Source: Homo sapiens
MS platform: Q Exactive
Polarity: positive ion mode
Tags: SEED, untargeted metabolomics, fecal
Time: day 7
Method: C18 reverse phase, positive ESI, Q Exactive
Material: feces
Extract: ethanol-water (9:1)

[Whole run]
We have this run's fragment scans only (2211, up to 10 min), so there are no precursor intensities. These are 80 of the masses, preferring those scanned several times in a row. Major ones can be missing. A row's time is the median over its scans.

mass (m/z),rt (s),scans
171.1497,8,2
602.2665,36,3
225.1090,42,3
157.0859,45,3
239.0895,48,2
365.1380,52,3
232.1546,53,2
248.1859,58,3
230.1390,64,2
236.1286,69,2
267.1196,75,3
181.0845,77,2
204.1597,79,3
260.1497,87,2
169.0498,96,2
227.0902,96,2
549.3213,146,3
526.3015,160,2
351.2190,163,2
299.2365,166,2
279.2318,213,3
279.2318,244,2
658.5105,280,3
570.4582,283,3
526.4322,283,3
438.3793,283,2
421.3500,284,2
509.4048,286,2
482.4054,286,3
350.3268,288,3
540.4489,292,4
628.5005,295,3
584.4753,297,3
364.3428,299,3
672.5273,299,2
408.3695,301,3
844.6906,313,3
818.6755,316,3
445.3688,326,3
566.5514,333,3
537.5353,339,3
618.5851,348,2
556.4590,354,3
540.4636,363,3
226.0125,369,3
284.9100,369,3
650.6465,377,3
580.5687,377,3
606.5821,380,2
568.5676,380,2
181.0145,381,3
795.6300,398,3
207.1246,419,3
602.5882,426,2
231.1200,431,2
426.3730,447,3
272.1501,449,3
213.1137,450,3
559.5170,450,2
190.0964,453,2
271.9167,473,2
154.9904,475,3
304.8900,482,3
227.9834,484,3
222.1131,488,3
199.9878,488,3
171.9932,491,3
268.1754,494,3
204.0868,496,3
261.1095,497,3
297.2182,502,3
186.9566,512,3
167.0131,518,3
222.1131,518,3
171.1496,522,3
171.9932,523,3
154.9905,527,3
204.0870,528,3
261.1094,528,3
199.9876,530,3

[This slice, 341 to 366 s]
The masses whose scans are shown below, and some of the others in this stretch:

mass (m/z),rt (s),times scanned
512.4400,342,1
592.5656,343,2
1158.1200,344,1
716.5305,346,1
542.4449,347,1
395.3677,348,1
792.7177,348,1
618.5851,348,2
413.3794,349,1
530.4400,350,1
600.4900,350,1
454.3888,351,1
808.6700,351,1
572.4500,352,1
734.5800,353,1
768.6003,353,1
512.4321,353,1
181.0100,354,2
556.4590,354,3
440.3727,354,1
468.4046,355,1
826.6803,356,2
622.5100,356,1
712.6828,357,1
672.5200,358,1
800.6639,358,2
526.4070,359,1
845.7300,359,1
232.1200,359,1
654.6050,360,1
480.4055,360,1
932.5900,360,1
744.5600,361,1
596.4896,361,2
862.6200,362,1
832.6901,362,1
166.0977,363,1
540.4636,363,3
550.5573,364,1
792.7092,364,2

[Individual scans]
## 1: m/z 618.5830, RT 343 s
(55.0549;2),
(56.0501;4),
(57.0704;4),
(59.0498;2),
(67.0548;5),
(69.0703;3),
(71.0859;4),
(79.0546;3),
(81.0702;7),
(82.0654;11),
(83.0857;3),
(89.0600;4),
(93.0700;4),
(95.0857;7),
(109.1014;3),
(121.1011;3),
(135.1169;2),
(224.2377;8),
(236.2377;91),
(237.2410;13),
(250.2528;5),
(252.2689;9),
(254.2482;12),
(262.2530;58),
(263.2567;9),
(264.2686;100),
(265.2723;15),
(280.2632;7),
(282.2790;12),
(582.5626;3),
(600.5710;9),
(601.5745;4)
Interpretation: Fragments are those of a ceramide. Mass fits Cer 40:3;O2, C40H75NO3, as [M+H]+.
Peaks: m/z 600.5710 C40H74NO2+; m/z 282.2790 C18H36NO+; m/z 280.2632 C18H34NO+; m/z 264.2686 C18H34N+; m/z 262.2530 C18H32N+; m/z 254.2482 C16H32NO+; m/z 252.2689 C17H34N+; m/z 250.2528 C17H32N+; m/z 236.2377 C16H30N+; m/z 224.2377 C15H30N+; m/z 95.0857 C7H11+; m/z 82.0654 C5H8N+; m/z 81.0702 C6H9+; m/z 67.0548 C5H7+

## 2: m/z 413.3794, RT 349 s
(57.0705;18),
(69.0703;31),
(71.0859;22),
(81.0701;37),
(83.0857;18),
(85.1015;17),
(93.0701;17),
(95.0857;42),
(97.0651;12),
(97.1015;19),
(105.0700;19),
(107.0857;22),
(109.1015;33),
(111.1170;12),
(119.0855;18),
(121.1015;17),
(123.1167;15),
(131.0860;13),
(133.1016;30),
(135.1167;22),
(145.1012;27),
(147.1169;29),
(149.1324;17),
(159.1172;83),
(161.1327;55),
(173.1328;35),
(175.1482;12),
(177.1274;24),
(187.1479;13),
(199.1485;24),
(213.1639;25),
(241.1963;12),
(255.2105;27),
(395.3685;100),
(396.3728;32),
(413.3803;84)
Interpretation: Level 3: related to the [M+H-H2O]+ ion of 7alpha-Hydroxycholesterol, CC(C)CCCC(C)C1CCC2C3C(O)C=C4CC(O)CCC4(C)C3CCC12C, with +C2H4 (+28.0313 Da). That gives C29H49O+.
Peaks: m/z 413.3803 precursor; m/z 395.3685 C29H47+; m/z 255.2105 C19H27+; m/z 241.1963 C18H25+; m/z 213.1639 C16H21+; m/z 199.1485 C15H19+; m/z 187.1479 C14H19+; m/z 177.1274 C12H17O+; m/z 175.1482 C13H19+; m/z 173.1328 C13H17+; m/z 161.1327 C12H17+; m/z 159.1172 C12H15+; m/z 149.1324 C11H17+; m/z 147.1169 C11H15+; m/z 145.1012 C11H13+; m/z 135.1167 C10H15+; m/z 133.1016 C10H13+; m/z 131.0860 C10H11+; m/z 123.1167 C9H15+; m/z 121.1015 C9H13+; m/z 119.0855 C9H11+; m/z 111.1170 C8H15+; m/z 109.1015 C8H13+; m/z 107.0857 C8H11+; m/z 105.0700 C8H9+; m/z 97.1015 C7H13+; m/z 95.0857 C7H11+; m/z 93.0701 C7H9+; m/z 85.1015 C6H13+; m/z 83.0857 C6H11+; m/z 81.0701 C6H9+; m/z 71.0859 C5H11+; m/z 69.0703 C5H9+; m/z 57.0705 C4H9+

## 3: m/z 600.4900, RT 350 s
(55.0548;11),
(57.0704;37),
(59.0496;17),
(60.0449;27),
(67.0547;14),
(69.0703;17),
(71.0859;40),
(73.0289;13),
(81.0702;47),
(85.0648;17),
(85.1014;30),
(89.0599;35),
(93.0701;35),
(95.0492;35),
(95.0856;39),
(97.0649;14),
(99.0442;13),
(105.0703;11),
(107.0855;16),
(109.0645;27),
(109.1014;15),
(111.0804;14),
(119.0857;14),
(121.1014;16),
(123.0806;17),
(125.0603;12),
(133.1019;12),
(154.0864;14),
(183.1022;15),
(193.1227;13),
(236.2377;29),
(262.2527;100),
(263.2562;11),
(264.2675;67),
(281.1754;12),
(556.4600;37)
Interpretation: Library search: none. No formula scored well. Low-mass fragments fit 133.1019 C10H13+, 125.0603 C7H9O2+, 123.0806 C8H11O+, 121.1014 C9H13+, 119.0857 C9H11+, 109.1014 C8H13+, 107.0855 C8H11+, 105.0703 C8H9+, 99.0442 C5H7O2+, 97.0649 C6H9O+, 95.0856 C7H11+, 93.0701 C7H9+, 89.0599 C4H9O2+, 85.1014 C6H13+, 81.0702 C6H9+, 73.0289 C3H5O2+, 71.0859 C5H11+, 69.0703 C5H9+, 67.0547 C5H7+, 60.0449 C2H6NO+, 59.0496 C3H7O+, 57.0704 C4H9+, 55.0548 C4H7+.

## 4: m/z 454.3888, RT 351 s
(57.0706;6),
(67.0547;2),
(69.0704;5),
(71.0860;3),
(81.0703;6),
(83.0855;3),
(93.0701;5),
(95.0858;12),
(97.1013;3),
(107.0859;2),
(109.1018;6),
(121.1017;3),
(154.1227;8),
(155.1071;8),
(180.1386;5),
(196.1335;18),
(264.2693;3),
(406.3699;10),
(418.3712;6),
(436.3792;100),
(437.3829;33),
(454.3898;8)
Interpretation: Composition C27H52NO4+; not identified further.
Peaks: m/z 454.3898 precursor; m/z 436.3792 C27H50NO3+; m/z 406.3699 C26H48NO2+; m/z 196.1335 C11H18NO2+; m/z 180.1386 C11H18NO+; m/z 155.1071 C9H15O2+; m/z 154.1227 C9H16NO+; m/z 109.1018 C8H13+; m/z 95.0858 C7H11+; m/z 93.0701 C7H9+; m/z 81.0703 C6H9+; m/z 69.0704 C5H9+; m/z 57.0706 C4H9+

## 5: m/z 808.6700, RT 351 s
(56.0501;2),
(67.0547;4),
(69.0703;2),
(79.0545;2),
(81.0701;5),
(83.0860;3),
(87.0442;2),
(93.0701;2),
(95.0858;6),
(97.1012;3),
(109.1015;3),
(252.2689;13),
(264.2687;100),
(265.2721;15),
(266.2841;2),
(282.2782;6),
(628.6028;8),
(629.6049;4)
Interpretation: hexosylceramide; HexCer 18:1;O2/24:2; C48H89NO8; [M+H]+.
Peaks: m/z 628.6028 C42H78NO2+; m/z 282.2782 C18H36NO+; m/z 264.2687 C18H34N+; m/z 252.2689 C17H34N+; m/z 95.0858 C7H11+; m/z 81.0701 C6H9+; m/z 67.0547 C5H7+

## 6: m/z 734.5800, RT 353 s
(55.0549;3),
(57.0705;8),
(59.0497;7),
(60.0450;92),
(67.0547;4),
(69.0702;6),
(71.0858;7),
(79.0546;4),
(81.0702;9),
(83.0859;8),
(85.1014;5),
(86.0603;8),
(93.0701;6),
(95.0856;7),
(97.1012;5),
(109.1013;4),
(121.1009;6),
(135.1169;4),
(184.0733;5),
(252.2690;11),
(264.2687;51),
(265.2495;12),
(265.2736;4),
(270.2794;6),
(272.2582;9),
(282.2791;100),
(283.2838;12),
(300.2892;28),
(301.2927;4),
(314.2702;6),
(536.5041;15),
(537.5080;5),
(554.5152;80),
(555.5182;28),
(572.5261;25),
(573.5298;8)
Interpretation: C40H80NO10+; most likely C40H79NO10 as [M+H]+. No structure assigned.
Peaks: m/z 572.5261 C34H70NO5+; m/z 554.5152 C34H68NO4+; m/z 536.5041 C34H66NO3+; m/z 314.2702 C18H36NO3+; m/z 300.2892 C18H38NO2+; m/z 282.2791 C18H36NO+; m/z 272.2582 C16H34NO2+; m/z 270.2794 C17H36NO+; m/z 264.2687 C18H34N+; m/z 252.2690 C17H34N+; m/z 135.1169 C10H15+; m/z 121.1009 C9H13+; m/z 97.1012 C7H13+; m/z 95.0856 C7H11+; m/z 93.0701 C7H9+; m/z 86.0603 C4H8NO+; m/z 85.1014 C6H13+; m/z 83.0859 C6H11+; m/z 81.0702 C6H9+; m/z 71.0858 C5H11+; m/z 69.0702 C5H9+; m/z 60.0450 C2H6NO+; m/z 59.0497 C3H7O+; m/z 57.0705 C4H9+

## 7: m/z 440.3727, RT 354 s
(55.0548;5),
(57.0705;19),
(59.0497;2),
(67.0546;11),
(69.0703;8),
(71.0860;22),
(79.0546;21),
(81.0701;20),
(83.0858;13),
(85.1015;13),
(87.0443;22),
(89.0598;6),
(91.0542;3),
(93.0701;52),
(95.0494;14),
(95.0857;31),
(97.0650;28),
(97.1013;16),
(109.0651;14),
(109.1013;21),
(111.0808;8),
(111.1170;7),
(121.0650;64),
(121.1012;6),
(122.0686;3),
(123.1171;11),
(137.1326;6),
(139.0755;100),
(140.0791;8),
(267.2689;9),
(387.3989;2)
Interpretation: Level 4: C26H50NO4+.
Peaks: m/z 267.2689 C18H35O+; m/z 139.0755 C8H11O2+; m/z 137.1326 C10H17+; m/z 123.1171 C9H15+; m/z 121.1012 C9H13+; m/z 121.0650 C8H9O+; m/z 111.1170 C8H15+; m/z 111.0808 C7H11O+; m/z 109.1013 C8H13+; m/z 109.0651 C7H9O+; m/z 97.1013 C7H13+; m/z 97.0650 C6H9O+; m/z 95.0857 C7H11+; m/z 95.0494 C6H7O+; m/z 93.0701 C7H9+; m/z 87.0443 C4H7O2+; m/z 85.1015 C6H13+; m/z 83.0858 C6H11+; m/z 81.0701 C6H9+; m/z 79.0546 C6H7+; m/z 71.0860 C5H11+; m/z 69.0703 C5H9+; m/z 67.0546 C5H7+; m/z 57.0705 C4H9+; m/z 55.0548 C4H7+

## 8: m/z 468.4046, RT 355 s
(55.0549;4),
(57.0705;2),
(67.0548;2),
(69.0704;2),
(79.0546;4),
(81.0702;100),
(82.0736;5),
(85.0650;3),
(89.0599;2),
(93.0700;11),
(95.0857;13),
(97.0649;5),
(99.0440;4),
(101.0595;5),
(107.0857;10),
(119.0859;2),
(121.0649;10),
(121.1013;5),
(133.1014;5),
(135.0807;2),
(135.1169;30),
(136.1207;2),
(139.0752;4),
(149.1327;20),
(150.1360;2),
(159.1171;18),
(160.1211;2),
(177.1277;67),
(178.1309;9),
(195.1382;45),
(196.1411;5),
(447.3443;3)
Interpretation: C28H54NO4+; most likely C28H50O4 as [M+NH4]+. No structure assigned.
Peaks: m/z 195.1382 C12H19O2+; m/z 177.1277 C12H17O+; m/z 159.1171 C12H15+; m/z 149.1327 C11H17+; m/z 135.1169 C10H15+; m/z 133.1014 C10H13+; m/z 121.1013 C9H13+; m/z 121.0649 C8H9O+; m/z 107.0857 C8H11+; m/z 101.0595 C5H9O2+; m/z 99.0440 C5H7O2+; m/z 97.0649 C6H9O+; m/z 95.0857 C7H11+; m/z 93.0700 C7H9+; m/z 81.0702 C6H9+; m/z 79.0546 C6H7+

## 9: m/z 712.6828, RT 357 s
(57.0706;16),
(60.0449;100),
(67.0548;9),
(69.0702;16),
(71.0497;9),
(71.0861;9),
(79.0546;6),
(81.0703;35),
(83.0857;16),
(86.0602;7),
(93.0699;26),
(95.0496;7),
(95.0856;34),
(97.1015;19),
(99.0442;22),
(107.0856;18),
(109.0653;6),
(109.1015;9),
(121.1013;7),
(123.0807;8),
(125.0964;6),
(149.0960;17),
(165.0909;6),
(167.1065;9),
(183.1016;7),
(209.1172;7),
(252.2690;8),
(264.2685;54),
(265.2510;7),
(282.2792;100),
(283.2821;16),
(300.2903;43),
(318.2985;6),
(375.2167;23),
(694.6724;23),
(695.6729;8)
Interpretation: Composition C44H90NO5+; not identified further. Class: Sphingolipids.
Peaks: m/z 694.6724 C44H88NO4+; m/z 300.2903 C18H38NO2+; m/z 282.2792 C18H36NO+; m/z 264.2685 C18H34N+; m/z 252.2690 C17H34N+; m/z 209.1172 C12H17O3+; m/z 183.1016 C10H15O3+; m/z 167.1065 C10H15O2+; m/z 165.0909 C10H13O2+; m/z 149.0960 C10H13O+; m/z 125.0964 C8H13O+; m/z 123.0807 C8H11O+; m/z 121.1013 C9H13+; m/z 109.1015 C8H13+; m/z 109.0653 C7H9O+; m/z 107.0856 C8H11+; m/z 99.0442 C5H7O2+; m/z 97.1015 C7H13+; m/z 95.0856 C7H11+; m/z 95.0496 C6H7O+; m/z 93.0699 C7H9+; m/z 86.0602 C4H8NO+; m/z 83.0857 C6H11+; m/z 81.0703 C6H9+; m/z 79.0546 C6H7+; m/z 71.0861 C5H11+; m/z 71.0497 C4H7O+; m/z 69.0702 C5H9+; m/z 67.0548 C5H7+; m/z 60.0449 C2H6NO+; m/z 57.0706 C4H9+

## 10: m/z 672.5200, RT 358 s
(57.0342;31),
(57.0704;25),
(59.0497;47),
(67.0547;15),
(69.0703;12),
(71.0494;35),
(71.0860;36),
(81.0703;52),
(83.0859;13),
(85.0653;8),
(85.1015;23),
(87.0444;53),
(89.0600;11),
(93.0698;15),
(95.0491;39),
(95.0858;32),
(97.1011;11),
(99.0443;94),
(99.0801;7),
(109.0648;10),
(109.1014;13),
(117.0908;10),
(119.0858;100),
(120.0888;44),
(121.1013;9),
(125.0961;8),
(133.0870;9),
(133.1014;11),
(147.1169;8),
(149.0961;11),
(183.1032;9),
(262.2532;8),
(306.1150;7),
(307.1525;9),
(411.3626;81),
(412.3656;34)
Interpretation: Best ion formula, uncertain: C39H71NNaO6+. This ion alone may not settle the call.
Peaks: m/z 411.3626 C29H47O+; m/z 307.1525 C15H24NaO5+; m/z 262.2532 C18H32N+; m/z 149.0961 C10H13O+; m/z 147.1169 C11H15+; m/z 133.1014 C10H13+; m/z 125.0961 C8H13O+; m/z 121.1013 C9H13+; m/z 119.0858 C9H11+; m/z 117.0908 C6H13O2+; m/z 109.1014 C8H13+; m/z 109.0648 C7H9O+; m/z 99.0801 C6H11O+; m/z 99.0443 C5H7O2+; m/z 97.1011 C7H13+; m/z 95.0858 C7H11+; m/z 95.0491 C6H7O+; m/z 93.0698 C7H9+; m/z 87.0444 C4H7O2+; m/z 85.1015 C6H13+; m/z 85.0653 C5H9O+; m/z 83.0859 C6H11+; m/z 81.0703 C6H9+; m/z 71.0860 C5H11+; m/z 71.0494 C4H7O+; m/z 69.0703 C5H9+; m/z 67.0547 C5H7+; m/z 59.0497 C3H7O+; m/z 57.0704 C4H9+; m/z 57.0342 C3H5O+

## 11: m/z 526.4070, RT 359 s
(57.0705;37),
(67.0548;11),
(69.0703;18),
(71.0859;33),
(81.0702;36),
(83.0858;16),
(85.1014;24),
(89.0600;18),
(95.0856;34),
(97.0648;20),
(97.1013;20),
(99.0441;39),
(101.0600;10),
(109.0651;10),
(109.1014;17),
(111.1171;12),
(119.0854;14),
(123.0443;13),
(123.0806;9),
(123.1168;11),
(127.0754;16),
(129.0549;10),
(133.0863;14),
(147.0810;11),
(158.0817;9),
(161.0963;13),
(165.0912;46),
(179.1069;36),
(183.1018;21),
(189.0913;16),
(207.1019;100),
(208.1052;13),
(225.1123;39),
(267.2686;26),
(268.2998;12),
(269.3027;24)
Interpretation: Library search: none. No formula scored well. Low-mass fragments fit 158.0817 C7H12NO3+, 133.0863 C6H13O3+, 129.0549 C6H9O3+, 123.1168 C9H15+, 123.0806 C8H11O+, 123.0443 C7H7O2+, 119.0854 C9H11+, 111.1171 C8H15+, 109.1014 C8H13+, 109.0651 C7H9O+, 101.0600 C5H9O2+, 97.1013 C7H13+, 95.0856 C7H11+, 89.0600 C4H9O2+, 85.1014 C6H13+, 83.0858 C6H11+, 81.0702 C6H9+, 71.0859 C5H11+, 69.0703 C5H9+, 67.0548 C5H7+, 57.0705 C4H9+.

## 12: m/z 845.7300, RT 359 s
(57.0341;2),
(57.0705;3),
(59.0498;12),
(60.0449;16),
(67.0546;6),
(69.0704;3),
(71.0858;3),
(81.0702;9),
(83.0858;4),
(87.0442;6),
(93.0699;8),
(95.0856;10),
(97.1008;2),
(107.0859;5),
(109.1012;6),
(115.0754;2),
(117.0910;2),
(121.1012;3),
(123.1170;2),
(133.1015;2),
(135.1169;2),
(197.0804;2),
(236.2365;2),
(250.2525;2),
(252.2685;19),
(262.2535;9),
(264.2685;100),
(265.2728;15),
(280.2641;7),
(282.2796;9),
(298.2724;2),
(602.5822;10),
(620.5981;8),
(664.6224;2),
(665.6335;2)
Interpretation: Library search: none. No formula scored well. Low-mass fragments fit 109.1012 C8H13+, 107.0859 C8H11+, 95.0856 C7H11+, 93.0699 C7H9+, 87.0442 C4H7O2+, 81.0702 C6H9+, 67.0546 C5H7+, 60.0449 C2H6NO+, 59.0498 C3H7O+.

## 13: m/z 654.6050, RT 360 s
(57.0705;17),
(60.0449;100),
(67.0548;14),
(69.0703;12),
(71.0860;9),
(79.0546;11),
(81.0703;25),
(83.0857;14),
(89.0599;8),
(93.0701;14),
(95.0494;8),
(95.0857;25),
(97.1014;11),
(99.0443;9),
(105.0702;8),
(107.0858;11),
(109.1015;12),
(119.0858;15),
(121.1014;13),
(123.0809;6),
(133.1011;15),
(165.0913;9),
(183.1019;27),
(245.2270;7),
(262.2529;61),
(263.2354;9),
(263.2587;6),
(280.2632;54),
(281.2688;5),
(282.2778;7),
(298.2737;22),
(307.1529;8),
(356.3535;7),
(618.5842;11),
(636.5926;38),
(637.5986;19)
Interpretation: Composition C40H80NO5+; not identified further. Class: Sphingolipids.
Peaks: m/z 636.5926 C40H78NO4+; m/z 618.5842 C40H76NO3+; m/z 356.3535 C22H46NO2+; m/z 298.2737 C18H36NO2+; m/z 280.2632 C18H34NO+; m/z 262.2529 C18H32N+; m/z 245.2270 C18H29+; m/z 183.1019 C10H15O3+; m/z 165.0913 C10H13O2+; m/z 133.1011 C10H13+; m/z 123.0809 C8H11O+; m/z 121.1014 C9H13+; m/z 119.0858 C9H11+; m/z 109.1015 C8H13+; m/z 107.0858 C8H11+; m/z 105.0702 C8H9+; m/z 99.0443 C5H7O2+; m/z 97.1014 C7H13+; m/z 95.0857 C7H11+; m/z 95.0494 C6H7O+; m/z 93.0701 C7H9+; m/z 83.0857 C6H11+; m/z 81.0703 C6H9+; m/z 79.0546 C6H7+; m/z 71.0860 C5H11+; m/z 69.0703 C5H9+; m/z 67.0548 C5H7+; m/z 60.0449 C2H6NO+; m/z 57.0705 C4H9+

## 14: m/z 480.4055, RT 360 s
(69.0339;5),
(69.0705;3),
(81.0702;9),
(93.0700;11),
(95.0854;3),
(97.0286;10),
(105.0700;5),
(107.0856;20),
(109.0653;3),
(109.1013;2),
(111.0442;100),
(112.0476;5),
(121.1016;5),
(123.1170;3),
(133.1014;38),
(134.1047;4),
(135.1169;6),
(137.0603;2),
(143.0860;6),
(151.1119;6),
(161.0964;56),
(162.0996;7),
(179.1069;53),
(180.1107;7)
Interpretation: C29H54NO4+; most likely C29H50O4 as [M+NH4]+. No structure assigned.
Peaks: m/z 179.1069 C11H15O2+; m/z 161.0964 C11H13O+; m/z 151.1119 C10H15O+; m/z 143.0860 C11H11+; m/z 135.1169 C10H15+; m/z 133.1014 C10H13+; m/z 121.1016 C9H13+; m/z 111.0442 C6H7O2+; m/z 107.0856 C8H11+; m/z 105.0700 C8H9+; m/z 97.0286 C5H5O2+; m/z 93.0700 C7H9+; m/z 81.0702 C6H9+; m/z 69.0339 C4H5O+

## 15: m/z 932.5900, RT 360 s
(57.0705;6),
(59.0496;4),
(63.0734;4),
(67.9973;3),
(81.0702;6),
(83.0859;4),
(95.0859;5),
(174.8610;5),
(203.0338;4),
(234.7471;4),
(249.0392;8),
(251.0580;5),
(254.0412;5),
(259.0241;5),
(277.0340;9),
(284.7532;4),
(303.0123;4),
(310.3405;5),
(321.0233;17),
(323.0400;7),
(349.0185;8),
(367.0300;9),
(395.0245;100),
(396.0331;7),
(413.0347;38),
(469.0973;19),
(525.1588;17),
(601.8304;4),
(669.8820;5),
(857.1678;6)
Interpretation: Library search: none. No formula scored well. Low-mass fragments fit 81.0702 C6H9+, 57.0705 C4H9+.

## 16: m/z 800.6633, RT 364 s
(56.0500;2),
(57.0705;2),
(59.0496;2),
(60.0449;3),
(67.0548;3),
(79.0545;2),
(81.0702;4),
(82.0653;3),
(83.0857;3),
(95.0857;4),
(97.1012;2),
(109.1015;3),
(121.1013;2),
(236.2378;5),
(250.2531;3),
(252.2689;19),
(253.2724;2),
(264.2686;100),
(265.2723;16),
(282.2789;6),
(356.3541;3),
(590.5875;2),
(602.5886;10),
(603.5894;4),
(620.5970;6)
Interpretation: Best ion formula, uncertain: C46H90NO9+.
Peaks: m/z 620.5970 C40H78NO3+; m/z 602.5886 C40H76NO2+; m/z 282.2789 C18H36NO+; m/z 264.2686 C18H34N+; m/z 252.2689 C17H34N+; m/z 236.2378 C16H30N+; m/z 95.0857 C7H11+; m/z 81.0702 C6H9+

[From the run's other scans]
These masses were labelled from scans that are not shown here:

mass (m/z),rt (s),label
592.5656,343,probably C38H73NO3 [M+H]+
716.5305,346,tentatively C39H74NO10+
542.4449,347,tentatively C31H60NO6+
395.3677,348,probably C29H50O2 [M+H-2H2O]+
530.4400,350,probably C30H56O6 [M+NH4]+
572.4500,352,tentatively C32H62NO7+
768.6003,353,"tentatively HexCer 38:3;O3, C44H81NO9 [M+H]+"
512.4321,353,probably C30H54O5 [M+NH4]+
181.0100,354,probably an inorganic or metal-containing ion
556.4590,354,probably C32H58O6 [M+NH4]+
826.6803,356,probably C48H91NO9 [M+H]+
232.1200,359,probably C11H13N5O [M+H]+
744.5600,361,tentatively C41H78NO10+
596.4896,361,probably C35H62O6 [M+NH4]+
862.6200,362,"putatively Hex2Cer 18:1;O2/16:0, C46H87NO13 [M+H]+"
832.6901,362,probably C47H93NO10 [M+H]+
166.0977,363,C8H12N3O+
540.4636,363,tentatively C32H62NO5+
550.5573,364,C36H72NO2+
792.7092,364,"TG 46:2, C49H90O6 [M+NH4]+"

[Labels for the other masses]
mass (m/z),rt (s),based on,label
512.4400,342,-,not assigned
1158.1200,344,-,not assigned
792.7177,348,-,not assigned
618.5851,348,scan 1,"Cer 40:3;O2, C40H75NO3 [M+H]+"
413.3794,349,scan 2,C29H49O+
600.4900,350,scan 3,not assigned
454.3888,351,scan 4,C27H52NO4+
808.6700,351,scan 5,"HexCer 18:1;O2/24:2, C48H89NO8 [M+H]+"
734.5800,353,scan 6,probably C40H79NO10 [M+H]+
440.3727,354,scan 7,C26H50NO4+
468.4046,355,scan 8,probably C28H50O4 [M+NH4]+
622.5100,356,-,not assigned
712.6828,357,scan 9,C44H90NO5+
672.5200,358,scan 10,tentatively C39H71NNaO6+
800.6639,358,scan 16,tentatively C46H90NO9+
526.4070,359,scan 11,not assigned
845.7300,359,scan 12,not assigned
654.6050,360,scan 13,C40H80NO5+
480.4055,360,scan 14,probably C29H50O4 [M+NH4]+
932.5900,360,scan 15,not assigned